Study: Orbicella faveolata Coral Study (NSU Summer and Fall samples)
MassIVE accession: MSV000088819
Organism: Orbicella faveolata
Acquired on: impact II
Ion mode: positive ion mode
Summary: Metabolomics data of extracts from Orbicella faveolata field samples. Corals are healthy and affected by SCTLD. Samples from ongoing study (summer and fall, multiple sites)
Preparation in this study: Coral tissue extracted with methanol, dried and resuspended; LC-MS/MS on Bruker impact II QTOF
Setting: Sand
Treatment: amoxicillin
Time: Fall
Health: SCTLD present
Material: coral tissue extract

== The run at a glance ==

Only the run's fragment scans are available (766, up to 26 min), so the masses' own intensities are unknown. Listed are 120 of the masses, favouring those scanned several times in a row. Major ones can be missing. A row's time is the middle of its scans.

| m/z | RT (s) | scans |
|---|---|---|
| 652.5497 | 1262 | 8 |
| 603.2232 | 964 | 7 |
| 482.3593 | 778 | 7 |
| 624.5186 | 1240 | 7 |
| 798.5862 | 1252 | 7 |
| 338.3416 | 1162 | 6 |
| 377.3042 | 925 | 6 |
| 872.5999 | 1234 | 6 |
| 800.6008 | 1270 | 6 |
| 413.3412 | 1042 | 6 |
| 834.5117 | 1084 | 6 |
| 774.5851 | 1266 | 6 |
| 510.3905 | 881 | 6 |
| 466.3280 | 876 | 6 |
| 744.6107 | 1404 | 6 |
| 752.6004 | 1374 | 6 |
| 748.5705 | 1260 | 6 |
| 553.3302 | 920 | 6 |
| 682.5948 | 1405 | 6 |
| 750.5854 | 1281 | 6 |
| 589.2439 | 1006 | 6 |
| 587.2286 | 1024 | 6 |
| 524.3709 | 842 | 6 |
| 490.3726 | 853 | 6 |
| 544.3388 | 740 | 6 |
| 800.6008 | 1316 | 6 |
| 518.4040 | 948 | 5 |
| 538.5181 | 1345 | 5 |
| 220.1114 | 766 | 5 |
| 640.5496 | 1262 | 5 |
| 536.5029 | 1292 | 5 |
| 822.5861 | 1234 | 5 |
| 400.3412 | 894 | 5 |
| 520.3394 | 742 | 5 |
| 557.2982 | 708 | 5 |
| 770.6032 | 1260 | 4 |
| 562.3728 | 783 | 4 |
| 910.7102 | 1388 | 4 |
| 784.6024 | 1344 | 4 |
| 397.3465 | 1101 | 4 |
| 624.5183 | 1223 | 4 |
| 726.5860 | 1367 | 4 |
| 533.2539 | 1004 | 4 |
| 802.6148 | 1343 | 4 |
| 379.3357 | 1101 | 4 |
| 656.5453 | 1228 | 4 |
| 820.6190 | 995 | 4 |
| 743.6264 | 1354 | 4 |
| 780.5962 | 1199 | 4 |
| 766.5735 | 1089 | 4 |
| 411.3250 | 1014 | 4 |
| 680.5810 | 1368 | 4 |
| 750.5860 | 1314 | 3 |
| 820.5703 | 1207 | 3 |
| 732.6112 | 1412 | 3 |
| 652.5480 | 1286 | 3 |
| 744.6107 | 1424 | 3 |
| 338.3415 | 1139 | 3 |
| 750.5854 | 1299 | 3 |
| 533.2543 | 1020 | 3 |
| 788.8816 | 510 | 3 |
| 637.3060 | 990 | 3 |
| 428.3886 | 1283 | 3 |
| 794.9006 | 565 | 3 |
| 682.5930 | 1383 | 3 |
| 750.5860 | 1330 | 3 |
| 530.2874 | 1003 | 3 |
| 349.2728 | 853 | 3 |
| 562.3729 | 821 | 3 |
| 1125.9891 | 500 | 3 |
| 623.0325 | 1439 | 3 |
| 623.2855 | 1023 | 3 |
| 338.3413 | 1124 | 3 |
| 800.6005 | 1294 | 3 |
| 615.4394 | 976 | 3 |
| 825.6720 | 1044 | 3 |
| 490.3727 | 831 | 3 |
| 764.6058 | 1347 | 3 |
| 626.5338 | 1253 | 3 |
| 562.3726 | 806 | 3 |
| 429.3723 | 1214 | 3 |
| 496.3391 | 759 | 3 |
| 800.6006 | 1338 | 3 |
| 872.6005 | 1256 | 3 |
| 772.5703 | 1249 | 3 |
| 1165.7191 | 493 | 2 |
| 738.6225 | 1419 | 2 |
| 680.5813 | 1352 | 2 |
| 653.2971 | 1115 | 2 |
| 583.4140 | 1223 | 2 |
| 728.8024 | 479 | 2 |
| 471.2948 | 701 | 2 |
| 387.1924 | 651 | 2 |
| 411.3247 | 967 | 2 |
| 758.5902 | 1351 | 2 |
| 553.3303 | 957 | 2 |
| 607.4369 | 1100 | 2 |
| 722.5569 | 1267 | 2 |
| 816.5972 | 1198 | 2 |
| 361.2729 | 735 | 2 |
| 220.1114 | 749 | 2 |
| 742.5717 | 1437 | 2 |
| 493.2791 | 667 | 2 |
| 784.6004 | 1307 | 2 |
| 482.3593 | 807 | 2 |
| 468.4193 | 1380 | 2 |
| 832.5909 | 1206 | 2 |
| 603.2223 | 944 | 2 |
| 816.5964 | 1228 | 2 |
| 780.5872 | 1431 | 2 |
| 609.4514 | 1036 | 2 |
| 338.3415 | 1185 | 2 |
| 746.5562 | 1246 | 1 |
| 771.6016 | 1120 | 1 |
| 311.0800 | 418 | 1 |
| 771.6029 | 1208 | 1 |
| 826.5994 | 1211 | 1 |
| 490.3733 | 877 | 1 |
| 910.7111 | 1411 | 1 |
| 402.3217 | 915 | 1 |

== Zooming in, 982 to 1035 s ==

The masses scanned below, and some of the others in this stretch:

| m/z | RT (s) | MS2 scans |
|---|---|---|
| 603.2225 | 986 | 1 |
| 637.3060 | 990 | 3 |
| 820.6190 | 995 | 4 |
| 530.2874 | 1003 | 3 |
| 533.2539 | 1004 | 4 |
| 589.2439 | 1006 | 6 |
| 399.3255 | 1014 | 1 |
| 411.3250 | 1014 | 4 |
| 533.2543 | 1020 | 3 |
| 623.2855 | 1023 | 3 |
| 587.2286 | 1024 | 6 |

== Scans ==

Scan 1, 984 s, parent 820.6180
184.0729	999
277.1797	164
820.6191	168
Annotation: C48H87NO7P+; most likely C48H86NO7P as [M+H]+. No structure assigned. (p = 0.90). Likely class: Glycerophospholipids.
Peaks:
- 277.1797: C17H25O3+
- 820.6191: C48H87NO7P+ (precursor)

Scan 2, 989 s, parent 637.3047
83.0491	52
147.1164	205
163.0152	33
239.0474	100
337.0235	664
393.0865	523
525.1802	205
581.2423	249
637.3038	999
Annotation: Tentatively CC(C)(C)c1ccc(OP2(=O)OCC3(CO2)COP(=O)(Oc2ccc(C(C)(C)C)cc2C(C)(C)C)OC3)c(C(C)(C)C)c1 (C33H50O8P2, [M+H]+). (p = 0.63).
Peaks:
- 83.0491: C5H7O+
- 147.1164: C11H15+
- 163.0152: C5H8O4P+
- 393.0865: C15H23O8P2+
- 525.1802: C25H35O8P2+
- 581.2423: C29H43O8P2+ (C4H8 lost)
- 637.3038: C33H51O8P2+ (precursor)
Possible structures for C33H50O8P2 [M+H]+ (probability):
- 63% CC(C)(C)c1ccc(OP2(=O)OCC3(CO2)COP(=O)(Oc2ccc(C(C)(C)C)cc2C(C)(C)C)OC3)c(C(C)(C)C)c1
- 37% other

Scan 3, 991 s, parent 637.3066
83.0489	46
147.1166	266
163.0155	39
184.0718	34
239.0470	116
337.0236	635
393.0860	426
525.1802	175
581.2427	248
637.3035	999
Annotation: Tentatively CC(C)(C)c1ccc(OP2(=O)OCC3(CO2)COP(=O)(Oc2ccc(C(C)(C)C)cc2C(C)(C)C)OC3)c(C(C)(C)C)c1 (C33H50O8P2, [M+H]+). (p = 0.63).
Peaks:
- 83.0489: C5H7O+
- 147.1166: C11H15+
- 163.0155: C5H8O4P+
- 239.0470: C11H12O4P+
- 393.0860: C15H23O8P2+
- 525.1802: C25H35O8P2+
- 581.2427: C29H43O8P2+ (C4H8 lost)
- 637.3035: C33H51O8P2+ (precursor)
Possible structures for C33H50O8P2 [M+H]+ (probability):
- 63% CC(C)(C)c1ccc(OP2(=O)OCC3(CO2)COP(=O)(Oc2ccc(C(C)(C)C)cc2C(C)(C)C)OC3)c(C(C)(C)C)c1
- 37% other

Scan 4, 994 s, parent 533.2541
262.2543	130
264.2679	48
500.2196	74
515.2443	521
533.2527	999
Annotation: C33H33N4O3+; most likely C33H32N4O3 as [M+H]+. No structure assigned. This scan alone may not settle the call. (p = 0.75).
Peaks:
- 500.2196: C32H28N4O2+•
- 515.2443: C33H31N4O2+ (H2O lost)
- 533.2527: C33H33N4O3+ (precursor)

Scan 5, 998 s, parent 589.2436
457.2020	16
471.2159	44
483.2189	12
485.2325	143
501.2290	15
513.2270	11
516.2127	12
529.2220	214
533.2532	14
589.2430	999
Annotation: Ion formula probably C35H33N4O5+. (p = 0.54).
Peaks:
- 457.2020: C30H25N4O+
- 513.2270: C33H29N4O2+ (C2H4O3 lost)
- 529.2220: C33H29N4O3+ (C2H4O2 lost)
- 533.2532: C33H33N4O3+ (C2O2 lost)
- 589.2430: C35H33N4O5+ (precursor)
Possible structures for C35H32N4O5 [M+H]+ (probability):
- 27% C=CC1=C(C)c2cc3[nH]c(c(C=CC(=O)O)c3C)c3c4nc(cc5[nH]c(cc1n2)c(C)c5CC)C(C)=C4C(=O)C3C(=O)OC
- 73% other

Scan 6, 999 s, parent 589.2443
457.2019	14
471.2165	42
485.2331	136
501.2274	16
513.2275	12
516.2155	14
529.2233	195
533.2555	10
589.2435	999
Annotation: Ion formula probably C35H33N4O5+.

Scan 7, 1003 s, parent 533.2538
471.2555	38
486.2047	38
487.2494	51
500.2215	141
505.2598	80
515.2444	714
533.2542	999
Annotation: C33H33N4O3+; most likely C33H32N4O3 as [M+H]+. No structure assigned. (p = 0.80). Likely class: Tetrapyrroles and derivatives.
Peaks:
- 487.2494: C32H31N4O+ (CH2O2 lost)
- 500.2215: C32H28N4O2+•
- 505.2598: C32H33N4O2+ (CO lost)
- 515.2444: C33H31N4O2+ (H2O lost)
- 533.2542: C33H33N4O3+ (precursor)

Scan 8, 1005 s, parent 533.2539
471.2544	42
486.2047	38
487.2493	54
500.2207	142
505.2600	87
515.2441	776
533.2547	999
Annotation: C33H33N4O3+; most likely C33H32N4O3 as [M+H]+. No structure assigned. (p = 0.80).
Peaks:
- 471.2544: C32H31N4+ (CH2O3 lost)
- 487.2493: C32H31N4O+ (CH2O2 lost)
- 500.2207: C32H28N4O2+•
- 505.2600: C32H33N4O2+ (CO lost)
- 515.2441: C33H31N4O2+ (H2O lost)
- 533.2547: C33H33N4O3+ (precursor)

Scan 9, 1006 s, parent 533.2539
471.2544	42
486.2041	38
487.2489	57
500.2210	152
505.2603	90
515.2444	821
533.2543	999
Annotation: C33H33N4O3+; most likely C33H32N4O3 as [M+H]+. No structure assigned. (p = 0.80).
Peaks:
- 471.2544: C32H31N4+ (CH2O3 lost)
- 487.2489: C32H31N4O+ (CH2O2 lost)
- 500.2210: C32H28N4O2+•
- 505.2603: C32H33N4O2+ (CO lost)
- 515.2444: C33H31N4O2+ (H2O lost)
- 533.2543: C33H33N4O3+ (precursor)

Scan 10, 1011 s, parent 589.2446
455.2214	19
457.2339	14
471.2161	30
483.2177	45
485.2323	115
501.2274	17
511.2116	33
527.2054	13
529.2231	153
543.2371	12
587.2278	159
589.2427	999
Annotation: Ion formula probably C35H33N4O5+.

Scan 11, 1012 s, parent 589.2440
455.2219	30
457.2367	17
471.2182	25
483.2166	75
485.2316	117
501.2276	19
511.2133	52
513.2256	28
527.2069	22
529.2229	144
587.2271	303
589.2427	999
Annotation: Ion formula probably C35H33N4O5+.

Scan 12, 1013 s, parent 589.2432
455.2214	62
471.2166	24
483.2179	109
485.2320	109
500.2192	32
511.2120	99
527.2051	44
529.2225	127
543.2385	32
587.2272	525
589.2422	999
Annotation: Ion formula probably C35H33N4O5+.

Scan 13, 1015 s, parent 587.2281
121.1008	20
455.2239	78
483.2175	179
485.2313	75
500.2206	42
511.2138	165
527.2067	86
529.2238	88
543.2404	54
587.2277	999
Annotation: Ion formula probably C35H31N4O5+. This scan alone may not settle the call. (p = 0.69).
Peaks:
- 121.1008: C9H13+
- 455.2239: C33H29NO+•
- 483.2175: C32H27N4O+
- 485.2313: C32H29N4O+
- 500.2206: C34H30NO3+ (CHN3O2 lost)
- 527.2067: C33H27N4O3+ (C2H4O2 lost)
- 587.2277: C35H31N4O5+ (precursor)
Possible structures for C35H30N4O5 [M+H]+ (probability):
- 27% C=CC1=C(C)c2cc3[nH]c(c(C=CC(=O)O)c3C)c3c4nc(cc5[nH]c(cc1n2)c(C)c5C=C)C(C)=C4C(=O)C3C(=O)OC
- 73% other

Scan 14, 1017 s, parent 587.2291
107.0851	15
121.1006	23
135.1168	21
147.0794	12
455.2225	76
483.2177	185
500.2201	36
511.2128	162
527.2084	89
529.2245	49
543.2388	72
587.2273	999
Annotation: Ion formula probably C35H31N4O5+. This scan alone may not settle the call. (p = 0.59).
Peaks:
- 107.0851: C8H11+
- 121.1006: C9H13+
- 135.1168: C10H15+
- 147.0794: C10H11O+
- 500.2201: C34H30NO3+ (CHN3O2 lost)
- 543.2388: C34H31N4O3+ (CO2 lost)
- 587.2273: C35H31N4O5+ (precursor)
Possible structures for C35H30N4O5 [M+H]+ (probability):
- 23% C=CC1=C(C)c2cc3[nH]c(c(C=CC(=O)O)c3C)c3c4nc(cc5[nH]c(cc1n2)c(C)c5C=C)C(C)=C4C(=O)C3C(=O)OC
- 77% other

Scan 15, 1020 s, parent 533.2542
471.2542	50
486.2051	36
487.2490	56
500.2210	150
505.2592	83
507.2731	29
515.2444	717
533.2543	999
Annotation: C33H33N4O3+; most likely C33H32N4O3 as [M+H]+. No structure assigned. (p = 0.79).
Peaks:
- 471.2542: C32H31N4+ (CH2O3 lost)
- 487.2490: C32H31N4O+ (CH2O2 lost)
- 500.2210: C32H28N4O2+•
- 505.2592: C32H33N4O2+ (CO lost)
- 515.2444: C33H31N4O2+ (H2O lost)
- 533.2543: C33H33N4O3+ (precursor)

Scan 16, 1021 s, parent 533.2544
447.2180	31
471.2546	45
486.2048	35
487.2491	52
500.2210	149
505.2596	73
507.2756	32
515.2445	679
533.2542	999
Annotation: C33H33N4O3+; most likely C33H32N4O3 as [M+H]+. No structure assigned. (p = 0.79).
Peaks:
- 471.2546: C32H31N4+ (CH2O3 lost)
- 487.2491: C32H31N4O+ (CH2O2 lost)
- 500.2210: C32H28N4O2+•
- 505.2596: C32H33N4O2+ (CO lost)
- 515.2445: C33H31N4O2+ (H2O lost)
- 533.2542: C33H33N4O3+ (precursor)

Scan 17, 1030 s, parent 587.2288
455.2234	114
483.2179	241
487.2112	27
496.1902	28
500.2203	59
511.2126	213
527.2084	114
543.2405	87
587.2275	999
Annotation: Ion formula probably C35H31N4O5+. This scan alone may not settle the call. (p = 0.68).
Peaks:
- 487.2112: C31H27N4O2+
- 496.1902: C34H26NO3+ (CH5N3O2 lost)
- 500.2203: C34H30NO3+ (CHN3O2 lost)
- 587.2275: C35H31N4O5+ (precursor)
Possible structures for C35H30N4O5 [M+H]+ (probability):
- 27% C=CC1=C(C)c2cc3[nH]c(c(C=CC(=O)O)c3C)c3c4nc(cc5[nH]c(cc1n2)c(C)c5C=C)C(C)=C4C(=O)C3C(=O)OC
- 73% other

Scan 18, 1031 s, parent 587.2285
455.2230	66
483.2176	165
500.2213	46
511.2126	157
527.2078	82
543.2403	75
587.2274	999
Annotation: Ion formula probably C35H31N4O5+. This scan alone may not settle the call.

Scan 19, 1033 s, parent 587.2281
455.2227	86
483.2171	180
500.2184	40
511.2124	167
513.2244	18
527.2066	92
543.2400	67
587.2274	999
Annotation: Ion formula probably C35H31N4O5+. This scan alone may not settle the call. (p = 0.71).
Peaks:
- 455.2227: C31H27N4+
- 511.2124: C33H27N4O2+ (C2H4O3 lost)
- 527.2066: C33H27N4O3+ (C2H4O2 lost)
- 543.2400: C34H31N4O3+ (CO2 lost)
- 587.2274: C35H31N4O5+ (precursor)
Possible structures for C35H30N4O5 [M+H]+ (probability):
- 27% C=CC1=C(C)c2cc3[nH]c(c(C=CC(=O)O)c3C)c3c4nc(cc5[nH]c(cc1n2)c(C)c5C=C)C(C)=C4C(=O)C3C(=O)OC
- 73% other

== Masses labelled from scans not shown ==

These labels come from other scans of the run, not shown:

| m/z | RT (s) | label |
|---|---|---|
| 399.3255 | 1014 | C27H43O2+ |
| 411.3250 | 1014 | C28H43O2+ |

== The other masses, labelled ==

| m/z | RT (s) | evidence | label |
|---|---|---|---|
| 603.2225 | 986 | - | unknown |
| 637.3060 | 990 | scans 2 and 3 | tentatively CC(C)(C)c1ccc(OP2(=O)OCC3(CO2)COP(=O)(Oc2ccc(C(C)(C)C)cc2C(C)(C)C)OC3)c(C(C)(C)C)c1, C33H50O8P2 [M+H]+, usually a lab contaminant |
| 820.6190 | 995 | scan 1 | probably C48H86NO7P [M+H]+ |
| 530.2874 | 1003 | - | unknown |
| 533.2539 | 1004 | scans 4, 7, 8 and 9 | probably C33H32N4O3 [M+H]+ |
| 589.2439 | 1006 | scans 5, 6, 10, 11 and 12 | tentatively C35H33N4O5+ |
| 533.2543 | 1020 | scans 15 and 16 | probably C33H32N4O3 [M+H]+ |
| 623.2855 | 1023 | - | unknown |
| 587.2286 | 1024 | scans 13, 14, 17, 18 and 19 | tentatively C35H31N4O5+ |